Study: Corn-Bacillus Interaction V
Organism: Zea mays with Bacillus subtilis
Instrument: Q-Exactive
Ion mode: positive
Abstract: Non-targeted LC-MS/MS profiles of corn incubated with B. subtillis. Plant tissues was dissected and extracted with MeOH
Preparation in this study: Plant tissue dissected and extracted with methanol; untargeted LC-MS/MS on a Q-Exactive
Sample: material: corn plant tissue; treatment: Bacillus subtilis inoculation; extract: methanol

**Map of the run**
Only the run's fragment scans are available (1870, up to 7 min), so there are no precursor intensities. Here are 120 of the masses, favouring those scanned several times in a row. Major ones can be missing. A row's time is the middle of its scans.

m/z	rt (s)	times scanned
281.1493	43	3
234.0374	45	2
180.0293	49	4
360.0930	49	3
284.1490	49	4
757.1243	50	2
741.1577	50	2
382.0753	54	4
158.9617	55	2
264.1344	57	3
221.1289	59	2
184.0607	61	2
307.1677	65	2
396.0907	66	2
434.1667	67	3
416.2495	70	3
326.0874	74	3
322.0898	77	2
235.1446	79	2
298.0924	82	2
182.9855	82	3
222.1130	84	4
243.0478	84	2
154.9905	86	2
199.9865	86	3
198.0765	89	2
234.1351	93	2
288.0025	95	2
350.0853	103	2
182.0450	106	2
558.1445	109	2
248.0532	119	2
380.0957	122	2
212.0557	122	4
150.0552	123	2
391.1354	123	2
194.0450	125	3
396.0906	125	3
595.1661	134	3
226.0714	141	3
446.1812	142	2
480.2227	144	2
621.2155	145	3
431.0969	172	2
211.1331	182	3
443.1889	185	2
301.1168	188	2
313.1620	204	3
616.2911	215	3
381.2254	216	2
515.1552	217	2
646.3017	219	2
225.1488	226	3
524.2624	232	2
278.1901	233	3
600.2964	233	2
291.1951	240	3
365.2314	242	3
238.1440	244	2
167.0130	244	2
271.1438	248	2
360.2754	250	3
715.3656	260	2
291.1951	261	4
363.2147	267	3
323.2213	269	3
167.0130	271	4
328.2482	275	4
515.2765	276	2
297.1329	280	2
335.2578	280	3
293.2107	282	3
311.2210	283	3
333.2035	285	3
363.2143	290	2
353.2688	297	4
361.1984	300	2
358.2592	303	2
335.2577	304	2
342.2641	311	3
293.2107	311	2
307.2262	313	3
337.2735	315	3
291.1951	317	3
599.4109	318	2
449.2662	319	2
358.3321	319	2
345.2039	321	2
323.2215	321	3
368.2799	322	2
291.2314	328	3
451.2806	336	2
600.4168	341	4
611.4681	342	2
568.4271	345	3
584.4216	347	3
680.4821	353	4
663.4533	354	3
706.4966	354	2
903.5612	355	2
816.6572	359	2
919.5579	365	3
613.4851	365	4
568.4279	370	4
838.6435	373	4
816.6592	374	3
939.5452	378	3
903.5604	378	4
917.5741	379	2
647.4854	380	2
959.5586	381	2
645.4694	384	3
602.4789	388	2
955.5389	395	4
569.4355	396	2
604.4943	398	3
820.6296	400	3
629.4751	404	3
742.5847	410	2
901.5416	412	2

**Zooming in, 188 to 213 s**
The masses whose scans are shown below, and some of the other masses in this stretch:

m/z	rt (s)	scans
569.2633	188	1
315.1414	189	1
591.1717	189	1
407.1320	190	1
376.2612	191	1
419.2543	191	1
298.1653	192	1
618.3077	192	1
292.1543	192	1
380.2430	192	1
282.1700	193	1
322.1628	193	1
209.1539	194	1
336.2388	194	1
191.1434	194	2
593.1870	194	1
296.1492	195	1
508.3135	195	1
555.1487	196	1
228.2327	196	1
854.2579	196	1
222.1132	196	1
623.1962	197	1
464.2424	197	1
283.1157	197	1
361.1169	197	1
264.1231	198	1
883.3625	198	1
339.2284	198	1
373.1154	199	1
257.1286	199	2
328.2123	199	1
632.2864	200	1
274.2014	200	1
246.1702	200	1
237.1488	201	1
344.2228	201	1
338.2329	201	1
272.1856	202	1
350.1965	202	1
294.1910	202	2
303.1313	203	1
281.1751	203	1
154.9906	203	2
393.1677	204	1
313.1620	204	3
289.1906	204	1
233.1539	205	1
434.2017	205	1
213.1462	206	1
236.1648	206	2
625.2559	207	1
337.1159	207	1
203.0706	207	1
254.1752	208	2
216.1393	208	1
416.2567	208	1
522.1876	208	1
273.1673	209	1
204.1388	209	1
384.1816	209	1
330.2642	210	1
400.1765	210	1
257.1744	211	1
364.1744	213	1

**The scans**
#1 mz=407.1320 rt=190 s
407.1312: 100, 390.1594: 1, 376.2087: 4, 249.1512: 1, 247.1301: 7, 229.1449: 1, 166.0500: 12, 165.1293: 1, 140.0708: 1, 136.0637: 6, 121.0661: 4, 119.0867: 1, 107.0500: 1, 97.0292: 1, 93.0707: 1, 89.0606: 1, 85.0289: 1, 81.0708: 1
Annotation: Tentative composition C20H23O9+. This scan alone may not settle the call.

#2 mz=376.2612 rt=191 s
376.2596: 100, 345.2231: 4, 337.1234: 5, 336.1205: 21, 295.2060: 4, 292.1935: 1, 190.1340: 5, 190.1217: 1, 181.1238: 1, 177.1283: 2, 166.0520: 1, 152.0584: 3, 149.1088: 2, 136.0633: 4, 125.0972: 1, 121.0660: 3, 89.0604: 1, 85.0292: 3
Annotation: By mass alone: 125.0972 C8H13O+, 89.0604 C4H9O2+, 85.0292 C4H5O2+.

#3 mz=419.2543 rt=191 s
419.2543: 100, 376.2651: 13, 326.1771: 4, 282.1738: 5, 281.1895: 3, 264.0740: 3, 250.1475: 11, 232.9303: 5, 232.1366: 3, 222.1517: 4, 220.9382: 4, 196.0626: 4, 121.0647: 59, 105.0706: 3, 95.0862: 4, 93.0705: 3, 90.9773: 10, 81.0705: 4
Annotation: By mass alone: 105.0706 C8H9+, 95.0862 C7H11+, 93.0705 C7H9+, 81.0705 C6H9+.

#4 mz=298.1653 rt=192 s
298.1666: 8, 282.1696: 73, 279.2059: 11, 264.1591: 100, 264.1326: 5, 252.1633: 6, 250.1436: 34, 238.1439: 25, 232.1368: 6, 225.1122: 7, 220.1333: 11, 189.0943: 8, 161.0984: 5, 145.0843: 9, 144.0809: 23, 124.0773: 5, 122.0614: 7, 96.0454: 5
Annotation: Ion formula C15H24NO5+; adduct and structure open.

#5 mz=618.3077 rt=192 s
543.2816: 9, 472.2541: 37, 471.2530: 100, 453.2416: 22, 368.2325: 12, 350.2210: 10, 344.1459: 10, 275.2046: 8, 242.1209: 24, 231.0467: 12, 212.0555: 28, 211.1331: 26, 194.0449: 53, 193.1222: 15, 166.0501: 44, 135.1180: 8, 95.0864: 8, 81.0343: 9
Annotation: Tentative composition C28H48N3O10S+. This scan alone may not settle the call.
Peak formulas, by exact mass:
- 471.2530: C23H39N2O6S+
- 350.2210: C19H30N2O4+•
- 344.1459: C14H22N3O7+
- 275.2046: C15H31O2S+
- 242.1209: C12H20NO2S+
- 212.0555: C9H10NO5+
- 211.1331: C12H19O3+
- 194.0449: C9H8NO4+
- 193.1222: C12H17O2+
- 166.0501: C8H8NO3+
- 135.1180: C10H15+
- 95.0864: C7H11+
- 81.0343: C5H5O+

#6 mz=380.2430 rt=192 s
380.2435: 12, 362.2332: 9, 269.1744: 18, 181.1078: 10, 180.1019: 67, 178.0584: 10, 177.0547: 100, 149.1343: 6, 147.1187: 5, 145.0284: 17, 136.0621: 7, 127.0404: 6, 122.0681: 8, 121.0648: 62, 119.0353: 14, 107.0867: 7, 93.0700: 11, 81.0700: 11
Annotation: Tentative composition C21H34NO5+.
Peak formulas, by exact mass:
- 380.2435: precursor
- 362.2332: C21H32NO4+ (H2O lost)
- 269.1744: C15H25O4+
- 180.1019: C10H14NO2+
- 177.0547: C10H9O3+
- 145.0284: C9H5O2+
- 121.0648: C8H9O+
- 93.0700: C7H9+
- 81.0700: C6H9+

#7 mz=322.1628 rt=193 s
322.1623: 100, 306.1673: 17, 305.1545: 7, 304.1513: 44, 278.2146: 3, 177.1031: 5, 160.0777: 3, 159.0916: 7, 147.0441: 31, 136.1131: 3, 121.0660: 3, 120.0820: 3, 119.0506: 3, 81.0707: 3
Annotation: Tentative composition C15H25NNaO5+.
Peak formulas, by exact mass:
- 322.1623: precursor
- 304.1513: C15H23NNaO4+ (H2O lost)
- 147.0441: C9H7O2+
- 136.1131: C9H14N+
- 81.0707: C6H9+

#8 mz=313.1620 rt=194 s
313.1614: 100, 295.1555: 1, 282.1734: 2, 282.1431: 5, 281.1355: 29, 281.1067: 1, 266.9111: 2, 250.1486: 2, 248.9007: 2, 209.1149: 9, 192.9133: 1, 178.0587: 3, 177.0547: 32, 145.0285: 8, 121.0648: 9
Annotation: Tentative composition C14H26NaO6+.
Peak formulas, by exact mass:
- 313.1614: precursor
- 281.1355: C13H22NaO5+ (CH4O lost)
- 209.1149: C10H18NaO3+
- 121.0648: C8H9O+

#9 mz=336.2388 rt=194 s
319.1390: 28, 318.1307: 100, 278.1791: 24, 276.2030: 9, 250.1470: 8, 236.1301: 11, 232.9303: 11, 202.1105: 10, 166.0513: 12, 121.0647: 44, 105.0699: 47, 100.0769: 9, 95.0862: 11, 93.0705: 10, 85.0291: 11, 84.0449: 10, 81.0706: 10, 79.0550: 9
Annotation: By mass alone: 105.0699 C8H9+, 100.0769 C5H10NO+, 95.0862 C7H11+, 93.0705 C7H9+, 85.0291 C4H5O2+, 84.0449 C4H6NO+, 81.0706 C6H9+, 79.0550 C6H7+.

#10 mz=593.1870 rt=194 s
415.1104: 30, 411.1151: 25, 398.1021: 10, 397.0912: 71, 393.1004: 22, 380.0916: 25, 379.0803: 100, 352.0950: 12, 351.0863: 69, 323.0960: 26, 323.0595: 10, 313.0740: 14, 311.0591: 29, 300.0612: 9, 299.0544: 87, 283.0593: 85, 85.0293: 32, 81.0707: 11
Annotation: Likely formula C28H32O14 ([M+H]+, ion C28H33O14+).
Peak formulas, by exact mass:
- 415.1104: C14H23O14+
- 411.1151: C15H23O13+
- 397.0912: C21H17O8+
- 393.1004: C15H21O12+
- 380.0916: C21H16O7+•
- 352.0950: C20H16O6+•
- 351.0863: C20H15O6+
- 323.0960: C12H19O10+
- 323.0595: C11H15O11+
- 311.0591: C10H15O11+
- 299.0544: C16H11O6+
- 283.0593: C16H11O5+
- 85.0293: C4H5O2+
- 81.0707: C6H9+

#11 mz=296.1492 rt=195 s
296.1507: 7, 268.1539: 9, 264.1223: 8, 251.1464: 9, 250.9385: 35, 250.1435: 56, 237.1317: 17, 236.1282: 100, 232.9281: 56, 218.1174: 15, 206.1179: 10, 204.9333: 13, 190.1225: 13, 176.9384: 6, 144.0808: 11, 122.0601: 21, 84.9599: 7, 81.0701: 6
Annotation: Likely formula C15H21NO5 ([M+H]+, ion C15H22NO5+).
Peak formulas, by exact mass:
- 296.1507: precursor
- 268.1539: C14H22NO4+ (CO lost)
- 264.1223: C14H18NO4+ (CH4O lost)
- 250.1435: C14H20NO3+ (CH2O2 lost)
- 236.1282: C13H18NO3+ (C2H4O2 lost)
- 218.1174: C13H16NO2+ (C2H6O3 lost)
- 206.1179: C12H16NO2+ (C3H6O3 lost)
- 190.1225: C12H16NO+
- 144.0808: C10H10N+
- 122.0601: C7H8NO+
- 81.0701: C6H9+

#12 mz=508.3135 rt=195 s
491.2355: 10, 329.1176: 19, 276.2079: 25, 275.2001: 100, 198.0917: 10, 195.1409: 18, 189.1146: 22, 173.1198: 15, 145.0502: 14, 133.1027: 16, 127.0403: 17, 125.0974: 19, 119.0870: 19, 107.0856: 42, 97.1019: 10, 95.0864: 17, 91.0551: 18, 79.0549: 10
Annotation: By mass alone: 107.0856 C8H11+, 97.1019 C7H13+, 95.0864 C7H11+, 91.0551 C7H7+, 79.0549 C6H7+.

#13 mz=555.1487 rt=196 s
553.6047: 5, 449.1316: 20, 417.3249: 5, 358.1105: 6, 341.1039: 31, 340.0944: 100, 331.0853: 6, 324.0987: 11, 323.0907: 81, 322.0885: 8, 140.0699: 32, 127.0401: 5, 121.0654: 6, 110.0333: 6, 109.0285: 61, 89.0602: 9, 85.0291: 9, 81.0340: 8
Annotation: By mass alone: 121.0654 C8H9O+, 89.0602 C4H9O2+, 85.0291 C4H5O2+, 81.0340 C5H5O+.

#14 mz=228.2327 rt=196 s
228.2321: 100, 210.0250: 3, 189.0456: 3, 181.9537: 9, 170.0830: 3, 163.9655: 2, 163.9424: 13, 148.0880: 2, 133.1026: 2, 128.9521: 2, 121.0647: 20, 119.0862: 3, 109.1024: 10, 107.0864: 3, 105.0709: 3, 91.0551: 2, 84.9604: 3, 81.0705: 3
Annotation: Ion formula C14H30NO+; adduct and structure open. This scan alone may not settle the call.

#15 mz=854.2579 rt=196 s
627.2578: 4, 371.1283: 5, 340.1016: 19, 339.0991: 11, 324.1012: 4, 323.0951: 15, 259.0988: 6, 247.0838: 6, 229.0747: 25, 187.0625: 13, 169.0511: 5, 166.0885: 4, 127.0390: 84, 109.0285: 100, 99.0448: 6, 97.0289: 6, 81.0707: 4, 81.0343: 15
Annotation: By mass alone: 99.0448 C5H7O2+, 97.0289 C5H5O2+, 81.0343 C5H5O+.

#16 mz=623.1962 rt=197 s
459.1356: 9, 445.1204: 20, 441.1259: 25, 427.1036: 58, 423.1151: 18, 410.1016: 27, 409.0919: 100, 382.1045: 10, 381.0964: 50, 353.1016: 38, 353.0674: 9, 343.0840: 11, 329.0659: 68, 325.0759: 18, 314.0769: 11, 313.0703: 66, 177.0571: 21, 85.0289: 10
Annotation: Likely formula C29H34O15 ([M+H]+, ion C29H35O15+). Likely class: Flavonoids.
Peak formulas, by exact mass:
- 459.1356: C16H27O15+
- 445.1204: C15H25O15+
- 441.1259: C16H25O14+
- 427.1036: C22H19O9+
- 423.1151: C16H23O13+
- 410.1016: C22H18O8+•
- 382.1045: C21H18O7+•
- 381.0964: C21H17O7+
- 353.1016: C20H17O6+
- 353.0674: C19H13O7+
- 329.0659: C17H13O7+
- 325.0759: C11H17O11+
- 314.0769: C17H14O6+•
- 313.0703: C17H13O6+
- 85.0289: C4H5O2+

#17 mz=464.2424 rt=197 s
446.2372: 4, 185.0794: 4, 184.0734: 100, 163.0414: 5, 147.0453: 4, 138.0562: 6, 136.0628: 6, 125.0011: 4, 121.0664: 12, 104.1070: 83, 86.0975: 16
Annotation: By mass alone: 104.1070 C5H14NO+, 86.0975 C5H12N+.

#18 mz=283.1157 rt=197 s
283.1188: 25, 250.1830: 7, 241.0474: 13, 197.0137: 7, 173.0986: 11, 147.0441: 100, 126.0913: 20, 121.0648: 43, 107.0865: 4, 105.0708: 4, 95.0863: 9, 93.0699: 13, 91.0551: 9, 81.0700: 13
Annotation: Tentative composition C12H20NaO6+. Another ion of the same compound would help confirm this.
Peak formulas, by exact mass:
- 147.0441: C9H7O2+
- 121.0648: C8H9O+
- 107.0865: C8H11+
- 105.0708: C8H9+
- 95.0863: C7H11+
- 93.0699: C7H9+
- 91.0551: C7H7+
- 81.0700: C6H9+

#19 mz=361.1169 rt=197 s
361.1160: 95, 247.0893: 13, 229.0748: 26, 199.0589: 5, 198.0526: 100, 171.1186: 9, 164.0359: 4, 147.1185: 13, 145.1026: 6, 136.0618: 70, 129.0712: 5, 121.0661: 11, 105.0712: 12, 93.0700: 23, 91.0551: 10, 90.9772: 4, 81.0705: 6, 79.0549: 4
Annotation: Precursor loses C5H8O4 to 229.0748. By mass alone: 93.0700 C7H9+, 91.0551 C7H7+, 81.0705 C6H9+.

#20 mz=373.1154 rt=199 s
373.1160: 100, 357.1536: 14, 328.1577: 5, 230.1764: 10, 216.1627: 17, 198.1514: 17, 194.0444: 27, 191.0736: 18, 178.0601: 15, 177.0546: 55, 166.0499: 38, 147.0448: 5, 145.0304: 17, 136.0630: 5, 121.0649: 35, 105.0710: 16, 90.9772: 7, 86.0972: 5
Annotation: By mass alone: 105.0710 C8H9+, 86.0972 C5H12N+.

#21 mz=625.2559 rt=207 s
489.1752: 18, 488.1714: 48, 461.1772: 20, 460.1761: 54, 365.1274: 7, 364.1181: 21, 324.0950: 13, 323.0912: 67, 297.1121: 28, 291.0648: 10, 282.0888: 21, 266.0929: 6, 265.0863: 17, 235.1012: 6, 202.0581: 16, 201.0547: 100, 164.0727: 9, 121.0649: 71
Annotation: Tentatively Cannabisin D, COc1cc(C2c3cc(O)c(OC)cc3C=C(C(=O)NCCc3ccc(O)cc3)C2C(=O)NCCc2ccc(O)cc2)ccc1O or a related isomer (C36H36N2O8, [M+H]+).
Peak formulas, by exact mass:
- 488.1714: C28H26NO7+
- 460.1761: C27H26NO6+
- 365.1274: C24H17N2O2+
- 364.1181: C21H18NO5+
- 323.0912: C19H15O5+
- 297.1121: C18H17O4+
- 291.0648: C18H11O4+
- 282.0888: C17H14O4+•
- 265.0863: C17H13O3+
- 201.0547: C12H9O3+
- 121.0649: C8H9O+
Structure candidates for C36H36N2O8 [M+H]+, most likely first:
- Cannabisin D, COc1cc(C2c3cc(O)c(OC)cc3C=C(C(=O)NCCc3ccc(O)cc3)C2C(=O)NCCc2ccc(O)cc2)ccc1O (0.32)
- COc1cc(C2c3cc(O)c(OC)cc3C(=CC(=O)NCCc3ccc(O)cc3)C2C(=O)NCCc2ccc(O)cc2)ccc1O (0.08)
- Grossamide or its isomer, COc1cc(C2Oc3c(OC)cc(C=CC(=O)NCCc4ccc(O)cc4)cc3C2C(=O)NCCc2ccc(O)cc2)ccc1O (0.06)
- Heliotropamide, COc1cc(C=C2C(=O)N(CCc3ccc(O)cc3)C(c3ccc(O)c(OC)c3)C2C(=O)NCCc2ccc(O)cc2)ccc1O (0.03)
- COc1cc(C=C(C(=O)NCCc2ccc(O)cc2)C(=Cc2ccc(O)c(OC)c2)C(=O)NCCc2ccc(O)cc2)ccc1O (0.03)
- something else (0.48)

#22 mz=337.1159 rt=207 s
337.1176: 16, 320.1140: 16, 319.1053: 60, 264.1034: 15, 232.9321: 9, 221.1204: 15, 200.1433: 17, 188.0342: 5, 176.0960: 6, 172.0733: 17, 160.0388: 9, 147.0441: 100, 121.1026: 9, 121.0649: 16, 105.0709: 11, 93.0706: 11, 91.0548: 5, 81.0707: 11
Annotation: Likely formula C17H18N2O4 ([M+Na]+, ion C17H18N2NaO4+). This scan alone may not settle the call.
Peak formulas, by exact mass:
- 337.1176: precursor
- 320.1140: C17H17N2NaO3+•
- 319.1053: C17H16N2NaO3+ (H2O lost)
- 264.1034: C17H14NO2+
- 221.1204: C16H15N+•
- 200.1433: C14H18N+
- 188.0342: C10H6NO3+
- 172.0733: C9H11NNaO+
- 160.0388: C9H6NO2+
- 147.0441: C9H7O2+
- 121.0649: C8H9O+
- 105.0709: C8H9+
- 93.0706: C7H9+
- 91.0548: C7H7+
- 81.0707: C6H9+

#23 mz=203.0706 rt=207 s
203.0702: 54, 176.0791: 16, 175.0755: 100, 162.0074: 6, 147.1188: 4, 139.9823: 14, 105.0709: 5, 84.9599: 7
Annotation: Tentative composition C12H11O3+.
Peak formulas, by exact mass:
- 203.0702: precursor
- 175.0755: C11H11O2+ (CO lost)
- 105.0709: C8H9+ (C4H2O3 lost)

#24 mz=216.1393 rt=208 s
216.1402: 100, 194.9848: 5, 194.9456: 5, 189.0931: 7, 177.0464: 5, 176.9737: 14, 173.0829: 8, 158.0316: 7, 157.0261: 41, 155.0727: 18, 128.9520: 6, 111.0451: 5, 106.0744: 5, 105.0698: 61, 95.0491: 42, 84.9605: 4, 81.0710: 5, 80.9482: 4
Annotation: By mass alone: 105.0698 C8H9+, 81.0710 C6H9+.

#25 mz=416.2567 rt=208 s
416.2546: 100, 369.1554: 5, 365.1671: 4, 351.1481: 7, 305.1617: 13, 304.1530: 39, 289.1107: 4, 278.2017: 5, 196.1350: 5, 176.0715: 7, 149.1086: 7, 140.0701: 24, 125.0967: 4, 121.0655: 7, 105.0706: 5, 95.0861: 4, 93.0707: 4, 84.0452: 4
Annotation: By mass alone: 125.0967 C8H13O+, 121.0655 C8H9O+, 105.0706 C8H9+, 95.0861 C7H11+, 93.0707 C7H9+, 84.0452 C4H6NO+.

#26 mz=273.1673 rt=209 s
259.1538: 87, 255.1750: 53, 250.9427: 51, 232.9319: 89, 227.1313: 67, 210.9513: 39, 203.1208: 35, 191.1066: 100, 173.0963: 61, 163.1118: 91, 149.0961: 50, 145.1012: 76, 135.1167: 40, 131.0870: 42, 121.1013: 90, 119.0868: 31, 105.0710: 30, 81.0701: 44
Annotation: Likely formula C14H24O5 ([M+H]+, ion C14H25O5+).
Peak formulas, by exact mass:
- 259.1538: C13H23O5+ (CH2 lost)
- 191.1066: C12H15O2+
- 173.0963: C12H13O+
- 163.1118: C11H15O+
- 149.0961: C10H13O+
- 145.1012: C11H13+
- 135.1167: C10H15+
- 121.1013: C9H13+
- 105.0710: C8H9+
- 81.0701: C6H9+

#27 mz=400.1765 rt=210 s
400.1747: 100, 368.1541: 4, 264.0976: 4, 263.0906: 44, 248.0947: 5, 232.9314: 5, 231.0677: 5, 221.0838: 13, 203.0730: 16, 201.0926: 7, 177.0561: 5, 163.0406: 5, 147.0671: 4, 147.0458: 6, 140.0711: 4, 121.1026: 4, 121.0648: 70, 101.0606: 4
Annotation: By mass alone: 140.0711 C7H10NO2+, 101.0606 C5H9O2+.

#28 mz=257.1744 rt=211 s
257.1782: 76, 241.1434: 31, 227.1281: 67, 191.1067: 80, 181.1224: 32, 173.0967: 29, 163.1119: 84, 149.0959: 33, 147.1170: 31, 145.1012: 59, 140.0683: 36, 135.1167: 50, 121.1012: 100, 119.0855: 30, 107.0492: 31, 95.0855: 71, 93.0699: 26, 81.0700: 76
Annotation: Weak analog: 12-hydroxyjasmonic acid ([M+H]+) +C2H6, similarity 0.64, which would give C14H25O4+. Ranked ion formulas (unconfirmed): C14H25O4+ 0.56. If right, neutral C14H24O4, [M+H]+. Assuming C14H25O4+: peaks explained: 241.1434 C13H21O4+, 227.1281 C12H19O4+, 191.1067 C12H15O2+, 181.1224 C11H17O2+, 173.0967 C12H13O+, 163.1119 C11H15O+, 147.1170 C11H15+, 145.1012 C11H13+, 135.1167 C10H15+, 121.1012 C9H13+, 119.0855 C9H11+, 107.0492 C7H7O+, 95.0855 C7H11+, 93.0699 C7H9+, 81.0700 C6H9+.

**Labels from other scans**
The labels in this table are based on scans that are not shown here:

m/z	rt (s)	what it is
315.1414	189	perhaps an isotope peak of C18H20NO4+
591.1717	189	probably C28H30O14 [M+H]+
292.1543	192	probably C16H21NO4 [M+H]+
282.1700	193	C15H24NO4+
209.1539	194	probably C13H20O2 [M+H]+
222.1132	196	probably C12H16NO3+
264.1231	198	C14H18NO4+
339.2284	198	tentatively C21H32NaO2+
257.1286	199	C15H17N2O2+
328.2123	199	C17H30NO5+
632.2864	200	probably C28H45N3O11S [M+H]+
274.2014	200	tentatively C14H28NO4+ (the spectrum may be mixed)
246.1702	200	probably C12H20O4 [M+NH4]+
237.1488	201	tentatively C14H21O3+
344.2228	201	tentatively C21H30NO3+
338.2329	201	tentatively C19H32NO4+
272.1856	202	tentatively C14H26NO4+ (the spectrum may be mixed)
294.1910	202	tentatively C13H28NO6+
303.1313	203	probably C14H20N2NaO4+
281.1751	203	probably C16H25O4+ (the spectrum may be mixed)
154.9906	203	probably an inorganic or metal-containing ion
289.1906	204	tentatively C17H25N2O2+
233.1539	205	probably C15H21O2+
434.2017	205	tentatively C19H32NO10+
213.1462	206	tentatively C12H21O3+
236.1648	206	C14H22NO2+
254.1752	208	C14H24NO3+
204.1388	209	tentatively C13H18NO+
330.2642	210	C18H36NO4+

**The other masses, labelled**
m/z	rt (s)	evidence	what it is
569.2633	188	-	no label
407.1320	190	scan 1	tentatively C20H23O9+
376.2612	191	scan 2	no label
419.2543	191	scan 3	no label
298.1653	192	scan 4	probably C15H24NO5+
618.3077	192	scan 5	tentatively C28H48N3O10S+
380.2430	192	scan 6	tentatively C21H34NO5+
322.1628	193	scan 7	tentatively C15H25NNaO5+
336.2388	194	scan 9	no label
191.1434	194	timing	probably [M+H-H2O]+ of the molecule that gives 209.1539 (C13H20O2)
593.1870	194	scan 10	probably C28H32O14 [M+H]+
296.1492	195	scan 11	probably C15H21NO5 [M+H]+
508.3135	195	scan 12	no label
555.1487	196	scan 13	no label
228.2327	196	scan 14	probably C14H30NO+
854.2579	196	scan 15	no label
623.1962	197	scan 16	probably C29H34O15 [M+H]+
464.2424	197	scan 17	no label
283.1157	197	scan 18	tentatively C12H20NaO6+
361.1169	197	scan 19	no label
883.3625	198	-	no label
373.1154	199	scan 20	no label
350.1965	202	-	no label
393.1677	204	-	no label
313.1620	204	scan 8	tentatively C14H26NaO6+
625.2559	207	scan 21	tentatively Cannabisin D or an isomer, C36H36N2O8 [M+H]+
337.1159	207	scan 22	probably C17H18N2O4 [M+Na]+
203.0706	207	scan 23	tentatively C12H11O3+
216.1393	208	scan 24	no label
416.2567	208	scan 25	no label
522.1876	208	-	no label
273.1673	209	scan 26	probably C14H24O5 [M+H]+
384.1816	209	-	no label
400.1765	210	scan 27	no label
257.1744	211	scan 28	no label
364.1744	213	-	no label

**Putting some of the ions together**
- At 194 s, 2 masses probably come from one molecule, C13H20O2: 209.1539 [M+H]+ and 191.1434 [M+H-H2O]+.